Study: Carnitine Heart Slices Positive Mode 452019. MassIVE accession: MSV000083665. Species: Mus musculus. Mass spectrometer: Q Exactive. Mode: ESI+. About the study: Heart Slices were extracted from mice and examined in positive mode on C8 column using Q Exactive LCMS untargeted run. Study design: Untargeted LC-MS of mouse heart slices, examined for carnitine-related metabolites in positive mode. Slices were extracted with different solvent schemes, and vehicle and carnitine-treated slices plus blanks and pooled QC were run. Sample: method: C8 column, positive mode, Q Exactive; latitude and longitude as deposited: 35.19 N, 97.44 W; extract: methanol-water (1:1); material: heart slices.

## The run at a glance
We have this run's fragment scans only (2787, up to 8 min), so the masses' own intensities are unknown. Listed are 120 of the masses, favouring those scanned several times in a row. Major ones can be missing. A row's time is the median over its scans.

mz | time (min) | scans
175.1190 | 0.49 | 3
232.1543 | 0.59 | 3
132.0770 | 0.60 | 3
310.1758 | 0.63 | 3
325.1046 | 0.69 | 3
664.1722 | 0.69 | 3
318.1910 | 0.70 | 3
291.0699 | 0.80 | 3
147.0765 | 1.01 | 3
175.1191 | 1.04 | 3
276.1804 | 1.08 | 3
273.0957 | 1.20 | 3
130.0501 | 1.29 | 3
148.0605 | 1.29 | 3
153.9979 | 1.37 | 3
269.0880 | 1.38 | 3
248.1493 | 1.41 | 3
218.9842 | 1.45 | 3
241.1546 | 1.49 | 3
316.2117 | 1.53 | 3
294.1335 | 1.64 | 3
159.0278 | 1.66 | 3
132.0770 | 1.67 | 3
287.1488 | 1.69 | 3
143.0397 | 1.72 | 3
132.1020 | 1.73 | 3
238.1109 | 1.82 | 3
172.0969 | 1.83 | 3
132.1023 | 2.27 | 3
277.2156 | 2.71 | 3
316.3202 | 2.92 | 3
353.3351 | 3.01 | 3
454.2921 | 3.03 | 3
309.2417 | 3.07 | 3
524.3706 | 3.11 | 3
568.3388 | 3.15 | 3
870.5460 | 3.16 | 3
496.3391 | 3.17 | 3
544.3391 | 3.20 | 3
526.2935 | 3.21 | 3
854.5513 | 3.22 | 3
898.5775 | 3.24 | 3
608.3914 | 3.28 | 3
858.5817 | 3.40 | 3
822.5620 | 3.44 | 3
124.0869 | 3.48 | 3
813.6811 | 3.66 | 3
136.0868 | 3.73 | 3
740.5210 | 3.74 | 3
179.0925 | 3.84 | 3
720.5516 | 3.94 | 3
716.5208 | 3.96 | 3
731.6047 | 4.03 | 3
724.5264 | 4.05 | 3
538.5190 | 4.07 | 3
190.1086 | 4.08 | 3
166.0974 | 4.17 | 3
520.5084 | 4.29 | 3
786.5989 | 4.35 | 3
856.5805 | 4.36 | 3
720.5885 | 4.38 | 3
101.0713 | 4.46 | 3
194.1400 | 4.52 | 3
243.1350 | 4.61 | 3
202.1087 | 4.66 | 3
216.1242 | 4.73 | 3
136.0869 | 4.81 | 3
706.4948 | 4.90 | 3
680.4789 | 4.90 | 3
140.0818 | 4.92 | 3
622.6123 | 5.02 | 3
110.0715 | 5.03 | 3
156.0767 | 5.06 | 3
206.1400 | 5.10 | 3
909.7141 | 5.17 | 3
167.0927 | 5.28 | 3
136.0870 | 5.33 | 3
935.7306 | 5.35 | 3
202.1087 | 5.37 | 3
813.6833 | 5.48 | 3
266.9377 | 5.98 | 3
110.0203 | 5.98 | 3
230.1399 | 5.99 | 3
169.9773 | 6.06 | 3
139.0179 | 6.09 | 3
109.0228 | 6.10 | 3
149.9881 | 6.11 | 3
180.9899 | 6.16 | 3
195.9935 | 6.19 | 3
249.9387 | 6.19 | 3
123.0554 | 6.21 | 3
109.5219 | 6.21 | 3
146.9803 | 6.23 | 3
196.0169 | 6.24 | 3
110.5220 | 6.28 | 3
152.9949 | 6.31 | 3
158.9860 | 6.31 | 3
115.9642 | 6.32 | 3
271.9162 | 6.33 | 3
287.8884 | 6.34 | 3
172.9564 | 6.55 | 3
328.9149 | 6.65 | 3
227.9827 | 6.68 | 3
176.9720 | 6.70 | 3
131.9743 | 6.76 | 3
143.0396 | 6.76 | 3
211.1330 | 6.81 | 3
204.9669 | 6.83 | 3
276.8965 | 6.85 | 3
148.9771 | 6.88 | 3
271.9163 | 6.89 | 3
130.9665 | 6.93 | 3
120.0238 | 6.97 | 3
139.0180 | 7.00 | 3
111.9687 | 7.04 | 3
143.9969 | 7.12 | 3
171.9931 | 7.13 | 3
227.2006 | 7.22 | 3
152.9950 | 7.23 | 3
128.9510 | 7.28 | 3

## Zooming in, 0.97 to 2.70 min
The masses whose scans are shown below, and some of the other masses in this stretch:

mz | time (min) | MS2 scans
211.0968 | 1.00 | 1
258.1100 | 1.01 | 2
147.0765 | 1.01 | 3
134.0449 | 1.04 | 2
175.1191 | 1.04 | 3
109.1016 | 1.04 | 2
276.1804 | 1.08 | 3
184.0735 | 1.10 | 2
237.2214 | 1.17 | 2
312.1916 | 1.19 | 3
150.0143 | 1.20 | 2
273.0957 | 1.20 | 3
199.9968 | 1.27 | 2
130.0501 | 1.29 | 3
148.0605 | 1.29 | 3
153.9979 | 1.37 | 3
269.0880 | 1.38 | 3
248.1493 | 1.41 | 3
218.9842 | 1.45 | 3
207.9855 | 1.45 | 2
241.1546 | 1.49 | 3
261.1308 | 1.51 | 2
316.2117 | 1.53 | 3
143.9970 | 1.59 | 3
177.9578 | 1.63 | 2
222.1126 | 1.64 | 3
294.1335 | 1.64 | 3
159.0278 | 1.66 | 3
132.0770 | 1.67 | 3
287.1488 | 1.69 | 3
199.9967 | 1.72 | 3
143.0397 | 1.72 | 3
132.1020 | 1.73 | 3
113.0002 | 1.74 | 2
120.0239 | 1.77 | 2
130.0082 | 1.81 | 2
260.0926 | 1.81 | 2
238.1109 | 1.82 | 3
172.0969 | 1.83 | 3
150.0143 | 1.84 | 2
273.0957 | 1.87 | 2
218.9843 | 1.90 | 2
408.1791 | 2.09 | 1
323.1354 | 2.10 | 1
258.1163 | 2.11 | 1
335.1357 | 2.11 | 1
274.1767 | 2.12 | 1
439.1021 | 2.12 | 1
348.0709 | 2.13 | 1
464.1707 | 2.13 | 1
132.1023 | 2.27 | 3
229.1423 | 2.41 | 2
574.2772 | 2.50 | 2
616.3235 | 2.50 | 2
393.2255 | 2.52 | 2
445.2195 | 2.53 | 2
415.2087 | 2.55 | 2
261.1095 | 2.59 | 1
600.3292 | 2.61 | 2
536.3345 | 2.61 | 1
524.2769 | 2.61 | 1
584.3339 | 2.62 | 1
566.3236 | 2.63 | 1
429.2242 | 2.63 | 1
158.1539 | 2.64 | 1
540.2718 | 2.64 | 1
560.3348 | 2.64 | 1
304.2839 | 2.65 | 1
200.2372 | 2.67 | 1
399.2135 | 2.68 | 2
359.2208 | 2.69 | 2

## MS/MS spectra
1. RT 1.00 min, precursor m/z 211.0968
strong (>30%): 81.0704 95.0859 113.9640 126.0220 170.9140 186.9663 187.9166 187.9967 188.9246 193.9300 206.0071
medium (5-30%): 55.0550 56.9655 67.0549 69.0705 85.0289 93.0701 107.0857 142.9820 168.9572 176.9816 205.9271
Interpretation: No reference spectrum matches. Formula: undetermined. Small ions: 107.0857 C8H11+, 95.0859 C7H11+, 93.0701 C7H9+, 85.0289 C4H5O2+, 81.0704 C6H9+, 69.0705 C5H9+, 67.0549 C5H7+, 55.0550 C4H7+.

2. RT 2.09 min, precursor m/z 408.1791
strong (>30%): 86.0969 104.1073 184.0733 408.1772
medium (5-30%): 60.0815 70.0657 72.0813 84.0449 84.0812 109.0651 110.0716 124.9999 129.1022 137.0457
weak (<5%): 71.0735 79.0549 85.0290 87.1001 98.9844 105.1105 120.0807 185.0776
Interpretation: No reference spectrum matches. Formula: undetermined. Small ions: 110.0716 C5H8N3+, 109.0651 C7H9O+, 104.1073 C5H14NO+, 86.0969 C5H12N+, 84.0812 C5H10N+, 84.0449 C4H6NO+, 72.0813 C4H10N+, 70.0657 C4H8N+, 60.0815 C3H10N+. Often a marker: 104.1073 (choline), 70.0657 (proline immonium); isomers are possible.

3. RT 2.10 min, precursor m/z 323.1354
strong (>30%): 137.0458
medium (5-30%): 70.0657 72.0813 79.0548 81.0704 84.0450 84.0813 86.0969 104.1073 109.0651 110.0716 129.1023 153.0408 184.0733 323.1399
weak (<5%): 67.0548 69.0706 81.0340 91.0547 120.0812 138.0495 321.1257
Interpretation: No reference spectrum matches. Formula: undetermined. Small ions: 110.0716 C5H8N3+, 109.0651 C7H9O+, 104.1073 C5H14NO+, 86.0969 C5H12N+, 84.0813 C5H10N+, 84.0450 C4H6NO+, 81.0704 C6H9+, 79.0548 C6H7+, 72.0813 C4H10N+, 70.0657 C4H8N+. Often a marker: 84.0813 (lysine or pipecolate immonium), 70.0657 (proline immonium); isomers are possible.

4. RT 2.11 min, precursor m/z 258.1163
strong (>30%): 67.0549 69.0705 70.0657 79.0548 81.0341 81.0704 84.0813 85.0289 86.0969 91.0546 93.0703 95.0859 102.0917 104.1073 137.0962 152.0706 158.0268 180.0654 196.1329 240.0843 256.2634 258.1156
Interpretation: Best ion formula, uncertain: C12H20NO3S+. Another ion of the same compound would help confirm this. (p = 0.66).
Peak assignments: 67.0549 = C5H7+ | 69.0705 = C5H9+ | 70.0657 = C4H8N+ | 79.0548 = C6H7+ | 81.0341 = C5H5O+ | 81.0704 = C6H9+ | 84.0813 = C5H10N+ | 85.0289 = C4H5O2+ | 86.0969 = C5H12N+ | 91.0546 = C7H7+ | 93.0703 = C7H9+ | 95.0859 = C7H11+ | 102.0917 = C5H12NO+ | 104.1073 = C5H14NO+ | 137.0962 = C9H13O+ | 152.0706 = C8H10NO2+ | 158.0268 = C6H8NO2S+ | 180.0654 = C9H10NO3+ | 196.1329 = C11H18NO2+ | 258.1156 = C12H20NO3S+ (precursor)

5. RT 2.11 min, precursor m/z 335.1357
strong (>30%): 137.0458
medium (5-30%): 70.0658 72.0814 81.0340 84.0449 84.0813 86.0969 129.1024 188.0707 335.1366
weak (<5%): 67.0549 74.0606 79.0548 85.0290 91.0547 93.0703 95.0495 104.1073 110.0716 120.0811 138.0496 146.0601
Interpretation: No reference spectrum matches. Candidate ion formulas, none certain: C15H19N4O5+, score 0.15. Small ions: 86.0969 C5H12N+, 84.0813 C5H10N+, 84.0449 C4H6NO+, 81.0340 C5H5O+, 72.0814 C4H10N+, 70.0658 C4H8N+. Often a marker: 70.0658 (proline immonium); isomers are possible.

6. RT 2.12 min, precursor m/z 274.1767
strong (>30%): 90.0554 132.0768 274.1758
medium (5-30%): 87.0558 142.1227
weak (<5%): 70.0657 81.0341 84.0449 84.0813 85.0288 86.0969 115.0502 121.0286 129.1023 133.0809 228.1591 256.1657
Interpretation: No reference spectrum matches. Candidate ion formulas, none certain: C12H24N3O4+, score 0.60. If right, neutral C12H23N3O4, [M+H]+. Assuming C12H24N3O4+: peaks explained: 142.1227 C8H16NO+, 132.0768 C4H10N3O2+, 90.0554 C3H8NO2+, 87.0558 C3H7N2O+, 86.0969 C5H12N+, 84.0813 C5H10N+.

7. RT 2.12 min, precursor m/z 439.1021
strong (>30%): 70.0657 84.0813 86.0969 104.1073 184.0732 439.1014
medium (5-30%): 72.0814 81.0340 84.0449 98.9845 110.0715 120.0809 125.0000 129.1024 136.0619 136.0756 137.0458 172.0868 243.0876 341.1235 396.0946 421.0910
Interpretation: Best ion formula, uncertain: C17H20N4O8P+. (p = 0.62).
Candidates for C17H19N4O8P [M+H]+, with the chance of each: Cc1cc2nc3c(O)nc(=O)nc-3n(CC(O)C(O)C3COP(=O)(O)O3)c2cc1C, p=48% | other, p=52%
Peak assignments: 70.0657 = C4H8N+ | 72.0814 = C4H10N+ | 81.0340 = C5H5O+ | 84.0449 = C4H6NO+ | 84.0813 = C5H10N+ | 86.0969 = C5H12N+ | 98.9845 = H4O4P+ | 104.1073 = C5H14NO+ | 110.0715 = C5H8N3+ | 120.0809 = C8H10N+ | 125.0000 = C2H6O4P+ | 129.1024 = C6H13N2O+ | 136.0756 = C8H10NO+ | 172.0868 = C10H10N3+ | 396.0946 = C16H19N3O7P+ | 421.0910 = C17H18N4O7P+ | 439.1014 = C17H20N4O8P+ (precursor)

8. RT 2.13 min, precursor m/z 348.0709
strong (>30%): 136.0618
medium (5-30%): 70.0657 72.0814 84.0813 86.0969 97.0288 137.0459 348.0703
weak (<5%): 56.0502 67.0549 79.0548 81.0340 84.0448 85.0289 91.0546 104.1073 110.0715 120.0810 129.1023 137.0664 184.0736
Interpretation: [M+H]+ of C10H14N5O7P, probably adenosine 5'-monophosphate, Nc1ncnc2c1ncn2C1OC(COP(=O)(O)O)C(O)C1O. (p = 0.76). Likely class: Purine nucleotides.
Candidates for C10H14N5O7P [M+H]+, with the chance of each: adenosine 5'-monophosphate, Nc1ncnc2c1ncn2C1OC(COP(=O)(O)O)C(O)C1O, p=76% | 2'-Adenylic acid, Nc1ncnc2c1ncn2C1OC(CO)C(O)C1OP(=O)(O)O, p=3% | other, p=21%
Peak assignments: 70.0657 = C4H8N+ | 72.0814 = C4H10N+ | 84.0448 = C4H6NO+ | 84.0813 = C5H10N+ | 85.0289 = C4H5O2+ | 86.0969 = C5H12N+ | 97.0288 = C5H5O2+ | 110.0715 = C5H8N3+ | 129.1023 = C6H13N2O+ | 137.0459 = C5H5N4O+ | 348.0703 = C10H15N5O7P+ (precursor)

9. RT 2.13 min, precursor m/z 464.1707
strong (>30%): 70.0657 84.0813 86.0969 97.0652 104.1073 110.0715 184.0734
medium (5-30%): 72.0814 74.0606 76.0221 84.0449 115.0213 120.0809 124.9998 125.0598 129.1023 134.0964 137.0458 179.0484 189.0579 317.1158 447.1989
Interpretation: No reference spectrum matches. Formula: undetermined. Small ions: 134.0964 C9H12N+, 120.0809 C8H10N+, 110.0715 C5H8N3+, 104.1073 C5H14NO+, 97.0652 C6H9O+, 86.0969 C5H12N+, 84.0813 C5H10N+, 84.0449 C4H6NO+, 74.0606 C3H8NO+, 72.0814 C4H10N+, 70.0657 C4H8N+. Often a marker: 110.0715 (histidine immonium), 104.1073 (choline), 84.0813 (lysine or pipecolate immonium); isomers are possible.

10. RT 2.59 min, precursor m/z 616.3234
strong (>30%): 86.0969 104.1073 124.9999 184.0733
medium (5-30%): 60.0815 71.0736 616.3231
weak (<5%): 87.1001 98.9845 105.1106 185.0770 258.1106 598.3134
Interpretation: Tentatively the lipid LPC 22:6;O3 (C30H50NO10P, [M+H]+). (p = 0.67).
Peak assignments: 60.0815 = C3H10N+ | 86.0969 = C5H12N+ | 98.9845 = H4O4P+ | 104.1073 = C5H14NO+ | 124.9999 = C2H6O4P+ | 184.0733 = C5H15NO4P+ | 616.3231 = C30H51NO10P+ (precursor)

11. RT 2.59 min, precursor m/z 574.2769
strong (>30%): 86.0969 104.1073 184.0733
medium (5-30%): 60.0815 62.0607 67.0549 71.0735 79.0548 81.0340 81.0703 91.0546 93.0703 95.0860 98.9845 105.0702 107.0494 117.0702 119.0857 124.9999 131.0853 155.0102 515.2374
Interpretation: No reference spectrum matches. Formula: undetermined. Small ions: 131.0853 C10H11+, 119.0857 C9H11+, 117.0702 C9H9+, 107.0494 C7H7O+, 105.0702 C8H9+, 104.1073 C5H14NO+, 95.0860 C7H11+, 93.0703 C7H9+, 91.0546 C7H7+, 86.0969 C5H12N+, 81.0703 C6H9+, 81.0340 C5H5O+, 79.0548 C6H7+, 67.0549 C5H7+, 62.0607 C2H8NO+, 60.0815 C3H10N+. Often a marker: 104.1073 (choline), 91.0546 (benzyl or tropylium); isomers are possible.

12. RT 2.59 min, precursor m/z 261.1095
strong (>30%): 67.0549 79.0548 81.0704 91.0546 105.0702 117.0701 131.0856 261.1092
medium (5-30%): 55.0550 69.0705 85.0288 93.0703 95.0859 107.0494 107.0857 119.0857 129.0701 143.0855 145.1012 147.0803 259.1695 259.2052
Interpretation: Ion C13H18NaO4+, likely [M+Na]+ of C13H18O4; structure open. Another ion of the same compound would help confirm this. (p = 0.86).
Peak assignments: 55.0550 = C4H7+ | 67.0549 = C5H7+ | 69.0705 = C5H9+ | 79.0548 = C6H7+ | 81.0704 = C6H9+ | 85.0288 = C4H5O2+ | 91.0546 = C7H7+ | 93.0703 = C7H9+ | 95.0859 = C7H11+ | 105.0702 = C8H9+ | 107.0494 = C7H7O+ | 107.0857 = C8H11+ | 117.0701 = C9H9+ | 119.0857 = C9H11+ | 129.0701 = C10H9+ | 131.0856 = C10H11+ | 143.0855 = C11H11+ | 145.1012 = C11H13+ | 147.0803 = C10H11O+ | 261.1092 = C13H18NaO4+ (precursor)

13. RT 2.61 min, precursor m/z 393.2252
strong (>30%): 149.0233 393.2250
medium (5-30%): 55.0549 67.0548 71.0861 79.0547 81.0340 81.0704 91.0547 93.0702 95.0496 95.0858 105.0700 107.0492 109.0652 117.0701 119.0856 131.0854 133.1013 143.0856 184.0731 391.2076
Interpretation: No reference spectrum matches. Formula: undetermined. Small ions: 143.0856 C11H11+, 133.1013 C10H13+, 131.0854 C10H11+, 119.0856 C9H11+, 117.0701 C9H9+, 109.0652 C7H9O+, 105.0700 C8H9+, 95.0858 C7H11+, 95.0496 C6H7O+, 93.0702 C7H9+, 91.0547 C7H7+, 81.0704 C6H9+, 81.0340 C5H5O+, 79.0547 C6H7+, 71.0861 C5H11+, 67.0548 C5H7+, 55.0549 C4H7+. Often a marker: 91.0547 (benzyl or tropylium); isomers are possible.

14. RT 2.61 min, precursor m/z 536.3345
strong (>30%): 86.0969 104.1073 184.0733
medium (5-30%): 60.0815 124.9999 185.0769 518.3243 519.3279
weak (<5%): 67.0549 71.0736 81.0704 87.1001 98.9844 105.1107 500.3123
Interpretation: Ion C26H51NO8P+, likely [M+H]+ of C26H50NO8P; structure open. (p = 0.98). Likely class: Glycerophospholipids.
Peak assignments: 60.0815 = C3H10N+ | 86.0969 = C5H12N+ | 104.1073 = C5H14NO+ | 124.9999 = C2H6O4P+ | 184.0733 = C5H15NO4P+ | 518.3243 = C26H49NO7P+

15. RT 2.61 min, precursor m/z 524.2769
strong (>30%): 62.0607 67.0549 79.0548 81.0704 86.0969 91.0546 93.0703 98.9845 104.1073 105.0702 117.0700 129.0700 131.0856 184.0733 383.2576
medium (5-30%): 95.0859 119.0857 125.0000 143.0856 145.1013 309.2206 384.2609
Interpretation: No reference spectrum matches. Candidate ion formulas, none certain: C27H43NO7P+, score 0.57. If right, neutral C27H42NO7P, [M+H]+. Assuming C27H43NO7P+: fragment formulas: 184.0733 C5H15NO4P+, 145.1013 C11H13+, 143.0856 C11H11+, 131.0856 C10H11+, 129.0700 C10H9+, 125.0000 C2H6O4P+, 119.0857 C9H11+, 117.0700 C9H9+, 105.0702 C8H9+, 104.1073 C5H14NO+, 98.9845 H4O4P+, 95.0859 C7H11+, 93.0703 C7H9+, 91.0546 C7H7+, 86.0969 C5H12N+, 81.0704 C6H9+, 79.0548 C6H7+, 67.0549 C5H7+, 62.0607 C2H8NO+.

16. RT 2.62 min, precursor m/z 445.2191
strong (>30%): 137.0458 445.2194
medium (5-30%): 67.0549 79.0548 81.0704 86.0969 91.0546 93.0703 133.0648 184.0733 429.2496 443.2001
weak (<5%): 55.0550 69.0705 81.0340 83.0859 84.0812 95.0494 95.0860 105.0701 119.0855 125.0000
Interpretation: Best ion formula, uncertain: C23H34NaO7+. Another ion of the same compound would help confirm this. (p = 0.71).
Peak assignments: 55.0550 = C4H7+ | 67.0549 = C5H7+ | 69.0705 = C5H9+ | 79.0548 = C6H7+ | 81.0340 = C5H5O+ | 81.0704 = C6H9+ | 83.0859 = C6H11+ | 91.0546 = C7H7+ | 93.0703 = C7H9+ | 95.0494 = C6H7O+ | 95.0860 = C7H11+ | 105.0701 = C8H9+ | 119.0855 = C9H11+ | 133.0648 = C9H9O+ | 137.0458 = C4H9O5+ | 445.2194 = C23H34NaO7+ (precursor)

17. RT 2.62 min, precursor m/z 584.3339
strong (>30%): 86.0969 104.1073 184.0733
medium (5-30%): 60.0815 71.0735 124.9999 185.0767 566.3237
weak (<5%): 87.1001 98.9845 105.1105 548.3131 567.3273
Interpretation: Tentatively the lipid LPC 22:6;O (C30H50NO8P, [M+H]+). (p = 0.59).
Peak assignments: 60.0815 = C3H10N+ | 86.0969 = C5H12N+ | 104.1073 = C5H14NO+ | 124.9999 = C2H6O4P+ | 184.0733 = C5H15NO4P+ | 566.3237 = C30H49NO7P+

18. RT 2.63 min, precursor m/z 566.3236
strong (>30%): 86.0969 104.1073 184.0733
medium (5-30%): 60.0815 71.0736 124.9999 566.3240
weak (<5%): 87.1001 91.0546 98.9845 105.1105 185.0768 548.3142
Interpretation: Elutes with scan 17, and together they fit one molecule, C30H50NO8P, as [M+H]+ there and [M+H-H2O]+ here. Tentatively the lipid PC 22:5 (C30H50NO8P, [M+H-H2O]+). (p = 0.50).
Peak assignments: 60.0815 = C3H10N+ | 86.0969 = C5H12N+ | 98.9845 = H4O4P+ | 104.1073 = C5H14NO+ | 124.9999 = C2H6O4P+ | 184.0733 = C5H15NO4P+ | 566.3240 = C30H49NO7P+ (precursor)

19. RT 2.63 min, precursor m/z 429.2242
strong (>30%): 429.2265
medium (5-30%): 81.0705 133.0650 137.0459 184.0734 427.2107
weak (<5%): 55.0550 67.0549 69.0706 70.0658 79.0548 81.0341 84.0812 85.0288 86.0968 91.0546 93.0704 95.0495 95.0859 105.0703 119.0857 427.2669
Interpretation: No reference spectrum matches. Formula: undetermined. Small ions: 119.0857 C9H11+, 105.0703 C8H9+, 95.0859 C7H11+, 95.0495 C6H7O+, 93.0704 C7H9+, 91.0546 C7H7+, 86.0968 C5H12N+, 85.0288 C4H5O2+, 84.0812 C5H10N+, 81.0705 C6H9+, 81.0341 C5H5O+, 79.0548 C6H7+, 70.0658 C4H8N+, 69.0706 C5H9+, 67.0549 C5H7+, 55.0550 C4H7+. Often a marker: 91.0546 (benzyl or tropylium), 84.0812 (lysine or pipecolate immonium), 70.0658 (proline immonium); isomers are possible.

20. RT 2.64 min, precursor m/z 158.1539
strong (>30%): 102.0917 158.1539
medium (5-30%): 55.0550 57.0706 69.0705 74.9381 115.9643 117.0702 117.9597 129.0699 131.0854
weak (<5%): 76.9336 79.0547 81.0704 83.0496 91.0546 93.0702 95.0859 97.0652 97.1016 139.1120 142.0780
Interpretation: Ion C9H20NO+, likely [M+H]+ of C9H19NO; structure open. (p = 0.83).
Peak assignments: 55.0550 = C4H7+ | 57.0706 = C4H9+ | 69.0705 = C5H9+ | 79.0547 = C6H7+ | 81.0704 = C6H9+ | 83.0496 = C5H7O+ | 95.0859 = C7H11+ | 97.1016 = C7H13+ | 102.0917 = C5H12NO+ | 158.1539 = C9H20NO+ (precursor)

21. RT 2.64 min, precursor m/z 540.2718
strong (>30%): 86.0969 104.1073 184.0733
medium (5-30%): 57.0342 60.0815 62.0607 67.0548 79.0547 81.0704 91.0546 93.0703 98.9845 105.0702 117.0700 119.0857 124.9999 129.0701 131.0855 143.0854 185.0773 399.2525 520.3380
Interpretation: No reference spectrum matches. Candidate ion formulas, none certain: C27H43NO8P+, score 0.68. If right, neutral C27H42NO8P, [M+H]+. Assuming C27H43NO8P+: assigned product ions: 184.0733 C5H15NO4P+, 143.0854 C11H11+, 131.0855 C10H11+, 129.0701 C10H9+, 124.9999 C2H6O4P+, 119.0857 C9H11+, 117.0700 C9H9+, 105.0702 C8H9+, 104.1073 C5H14NO+, 98.9845 H4O4P+, 93.0703 C7H9+, 91.0546 C7H7+, 86.0969 C5H12N+, 81.0704 C6H9+, 79.0547 C6H7+, 67.0548 C5H7+, 62.0607 C2H8NO+, 60.0815 C3H10N+, 57.0342 C3H5O+.

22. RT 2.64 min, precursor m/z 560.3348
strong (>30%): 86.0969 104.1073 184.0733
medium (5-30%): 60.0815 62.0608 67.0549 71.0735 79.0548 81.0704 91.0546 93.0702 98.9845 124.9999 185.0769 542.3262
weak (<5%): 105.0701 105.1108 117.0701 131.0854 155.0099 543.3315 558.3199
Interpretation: Ion C28H51NO8P+, likely [M+H]+ of C28H50NO8P; structure open. (p = 0.98). Likely class: Glycerophospholipids.
Peak assignments: 60.0815 = C3H10N+ | 62.0608 = C2H8NO+ | 67.0549 = C5H7+ | 79.0548 = C6H7+ | 81.0704 = C6H9+ | 86.0969 = C5H12N+ | 91.0546 = C7H7+ | 93.0702 = C7H9+ | 98.9845 = H4O4P+ | 104.1073 = C5H14NO+ | 105.0701 = C8H9+ | 117.0701 = C9H9+ | 124.9999 = C2H6O4P+ | 184.0733 = C5H15NO4P+ | 542.3262 = C28H49NO7P+

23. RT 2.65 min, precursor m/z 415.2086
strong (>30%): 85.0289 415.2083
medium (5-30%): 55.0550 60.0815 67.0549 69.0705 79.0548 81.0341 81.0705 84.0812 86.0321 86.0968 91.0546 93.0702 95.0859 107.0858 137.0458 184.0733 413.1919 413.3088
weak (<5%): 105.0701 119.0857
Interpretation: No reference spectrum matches. Candidate ion formulas, none certain: C19H31N2O8+, score 0.16. Small ions: 119.0857 C9H11+, 107.0858 C8H11+, 105.0701 C8H9+, 95.0859 C7H11+, 93.0702 C7H9+, 91.0546 C7H7+, 86.0968 C5H12N+, 85.0289 C4H5O2+, 84.0812 C5H10N+, 81.0705 C6H9+, 81.0341 C5H5O+, 79.0548 C6H7+, 69.0705 C5H9+, 67.0549 C5H7+, 60.0815 C3H10N+, 55.0550 C4H7+. Often a marker: 91.0546 (benzyl or tropylium), 85.0289 (the acylcarnitine marker), 84.0812 (lysine or pipecolate immonium); isomers are possible.

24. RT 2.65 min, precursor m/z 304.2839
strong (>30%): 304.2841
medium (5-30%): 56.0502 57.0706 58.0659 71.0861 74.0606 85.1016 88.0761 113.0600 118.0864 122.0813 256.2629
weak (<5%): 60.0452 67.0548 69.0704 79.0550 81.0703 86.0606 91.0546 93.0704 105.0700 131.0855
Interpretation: Ion C17H38NO3+, likely [M+H]+ of C17H37NO3; structure open. (p = 0.81). Likely class: Organonitrogen compounds.
Candidates for C17H37NO3 [M+H]+, with the chance of each: N,N-bis(2-hydroxyethyl)tridecan-1-amine oxide, CCCCCCCCCCCCC[N+]([O-])(CCO)CCO, p=49% | other, p=51%
Peak assignments: 56.0502 = C3H6N+ | 57.0706 = C4H9+ | 58.0659 = C3H8N+ | 60.0452 = C2H6NO+ | 67.0548 = C5H7+ | 69.0704 = C5H9+ | 71.0861 = C5H11+ | 74.0606 = C3H8NO+ | 79.0550 = C6H7+ | 81.0703 = C6H9+ | 85.1016 = C6H13+ | 86.0606 = C4H8NO+ | 88.0761 = C4H10NO+ | 91.0546 = C7H7+ | 93.0704 = C7H9+ | 105.0700 = C8H9+ | 113.0600 = C6H9O2+ | 118.0864 = C5H12NO2+ | 122.0813 = C4H12NO3+ | 256.2629 = C16H34NO+ | 304.2841 = C17H38NO3+ (precursor)

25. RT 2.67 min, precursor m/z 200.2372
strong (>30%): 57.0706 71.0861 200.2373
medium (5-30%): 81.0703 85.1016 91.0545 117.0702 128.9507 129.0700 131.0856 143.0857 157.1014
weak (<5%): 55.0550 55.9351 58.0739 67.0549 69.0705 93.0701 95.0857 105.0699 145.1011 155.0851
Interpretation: Ion formula C13H30N+; adduct and structure open. (p = 0.99).
Peak assignments: 55.0550 = C4H7+ | 57.0706 = C4H9+ | 69.0705 = C5H9+ | 71.0861 = C5H11+ | 85.1016 = C6H13+ | 200.2373 = C13H30N+ (precursor)

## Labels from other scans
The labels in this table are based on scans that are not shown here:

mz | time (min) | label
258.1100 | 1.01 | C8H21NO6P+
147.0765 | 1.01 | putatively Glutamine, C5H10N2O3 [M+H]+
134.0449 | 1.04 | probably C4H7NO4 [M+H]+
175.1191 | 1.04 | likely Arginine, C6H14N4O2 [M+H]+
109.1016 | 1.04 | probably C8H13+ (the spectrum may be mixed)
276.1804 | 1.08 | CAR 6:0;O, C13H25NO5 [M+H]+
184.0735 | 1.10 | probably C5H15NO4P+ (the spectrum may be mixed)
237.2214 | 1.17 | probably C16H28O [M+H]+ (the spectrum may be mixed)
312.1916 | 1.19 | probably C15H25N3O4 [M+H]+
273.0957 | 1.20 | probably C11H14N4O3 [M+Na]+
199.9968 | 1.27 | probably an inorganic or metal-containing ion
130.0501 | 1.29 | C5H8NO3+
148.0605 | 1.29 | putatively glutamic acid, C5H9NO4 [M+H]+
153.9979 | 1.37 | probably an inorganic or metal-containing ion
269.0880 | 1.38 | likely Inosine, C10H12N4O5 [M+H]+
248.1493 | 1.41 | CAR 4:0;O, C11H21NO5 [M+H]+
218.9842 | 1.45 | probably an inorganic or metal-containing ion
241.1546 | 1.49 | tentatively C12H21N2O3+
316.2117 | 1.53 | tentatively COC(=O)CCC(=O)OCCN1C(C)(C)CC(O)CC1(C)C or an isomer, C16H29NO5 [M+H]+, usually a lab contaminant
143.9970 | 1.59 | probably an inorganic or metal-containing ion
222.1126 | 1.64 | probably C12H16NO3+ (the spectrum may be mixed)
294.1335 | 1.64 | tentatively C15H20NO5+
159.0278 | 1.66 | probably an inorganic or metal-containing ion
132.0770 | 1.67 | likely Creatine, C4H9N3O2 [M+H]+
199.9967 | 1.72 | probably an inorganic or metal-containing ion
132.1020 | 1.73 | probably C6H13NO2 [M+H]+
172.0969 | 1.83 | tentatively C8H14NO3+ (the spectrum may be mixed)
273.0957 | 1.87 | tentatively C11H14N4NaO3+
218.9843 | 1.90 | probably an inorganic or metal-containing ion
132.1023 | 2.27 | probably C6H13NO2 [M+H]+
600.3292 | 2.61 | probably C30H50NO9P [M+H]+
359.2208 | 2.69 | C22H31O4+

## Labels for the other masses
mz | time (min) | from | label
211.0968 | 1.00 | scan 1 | unassigned
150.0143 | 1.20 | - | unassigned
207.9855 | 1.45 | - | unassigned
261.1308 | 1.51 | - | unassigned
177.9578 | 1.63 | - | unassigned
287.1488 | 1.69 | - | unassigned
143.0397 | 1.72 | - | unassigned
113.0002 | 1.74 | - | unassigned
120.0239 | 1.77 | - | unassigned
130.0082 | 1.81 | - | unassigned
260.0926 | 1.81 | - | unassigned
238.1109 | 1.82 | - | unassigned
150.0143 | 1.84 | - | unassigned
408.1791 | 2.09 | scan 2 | unassigned
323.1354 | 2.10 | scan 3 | unassigned
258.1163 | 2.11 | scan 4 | tentatively C12H20NO3S+
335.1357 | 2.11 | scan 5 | unassigned
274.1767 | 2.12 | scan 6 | unassigned
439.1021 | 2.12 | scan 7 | tentatively C17H20N4O8P+
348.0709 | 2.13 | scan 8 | likely adenosine 5'-monophosphate, C10H14N5O7P [M+H]+
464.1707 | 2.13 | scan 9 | unassigned
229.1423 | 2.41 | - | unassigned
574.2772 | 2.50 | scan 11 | unassigned
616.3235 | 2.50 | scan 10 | tentatively LPC 22:6;O3, C30H50NO10P [M+H]+
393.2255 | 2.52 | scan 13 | unassigned
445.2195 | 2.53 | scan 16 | tentatively C23H34NaO7+
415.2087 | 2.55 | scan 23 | unassigned
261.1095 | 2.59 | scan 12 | probably C13H18O4 [M+Na]+
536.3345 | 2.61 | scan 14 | probably C26H50NO8P [M+H]+
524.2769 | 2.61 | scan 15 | unassigned
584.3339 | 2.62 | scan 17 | tentatively LPC 22:6;O, C30H50NO8P [M+H]+
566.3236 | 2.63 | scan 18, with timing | probably [M+H-H2O]+ of the molecule that gives 584.3339 (tentatively LPC 22:6;O)
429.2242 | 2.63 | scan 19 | unassigned
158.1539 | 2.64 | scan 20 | probably C9H19NO [M+H]+
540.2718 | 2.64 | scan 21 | unassigned
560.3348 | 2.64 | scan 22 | probably C28H50NO8P [M+H]+
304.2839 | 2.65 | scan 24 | probably C17H37NO3 [M+H]+
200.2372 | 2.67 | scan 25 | C13H30N+
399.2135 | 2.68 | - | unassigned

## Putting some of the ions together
- At 2.62 min, 2 masses probably come from one molecule, tentatively LPC 22:6;O (C30H50NO8P): 584.3339 [M+H]+ and 566.3236 [M+H-H2O]+.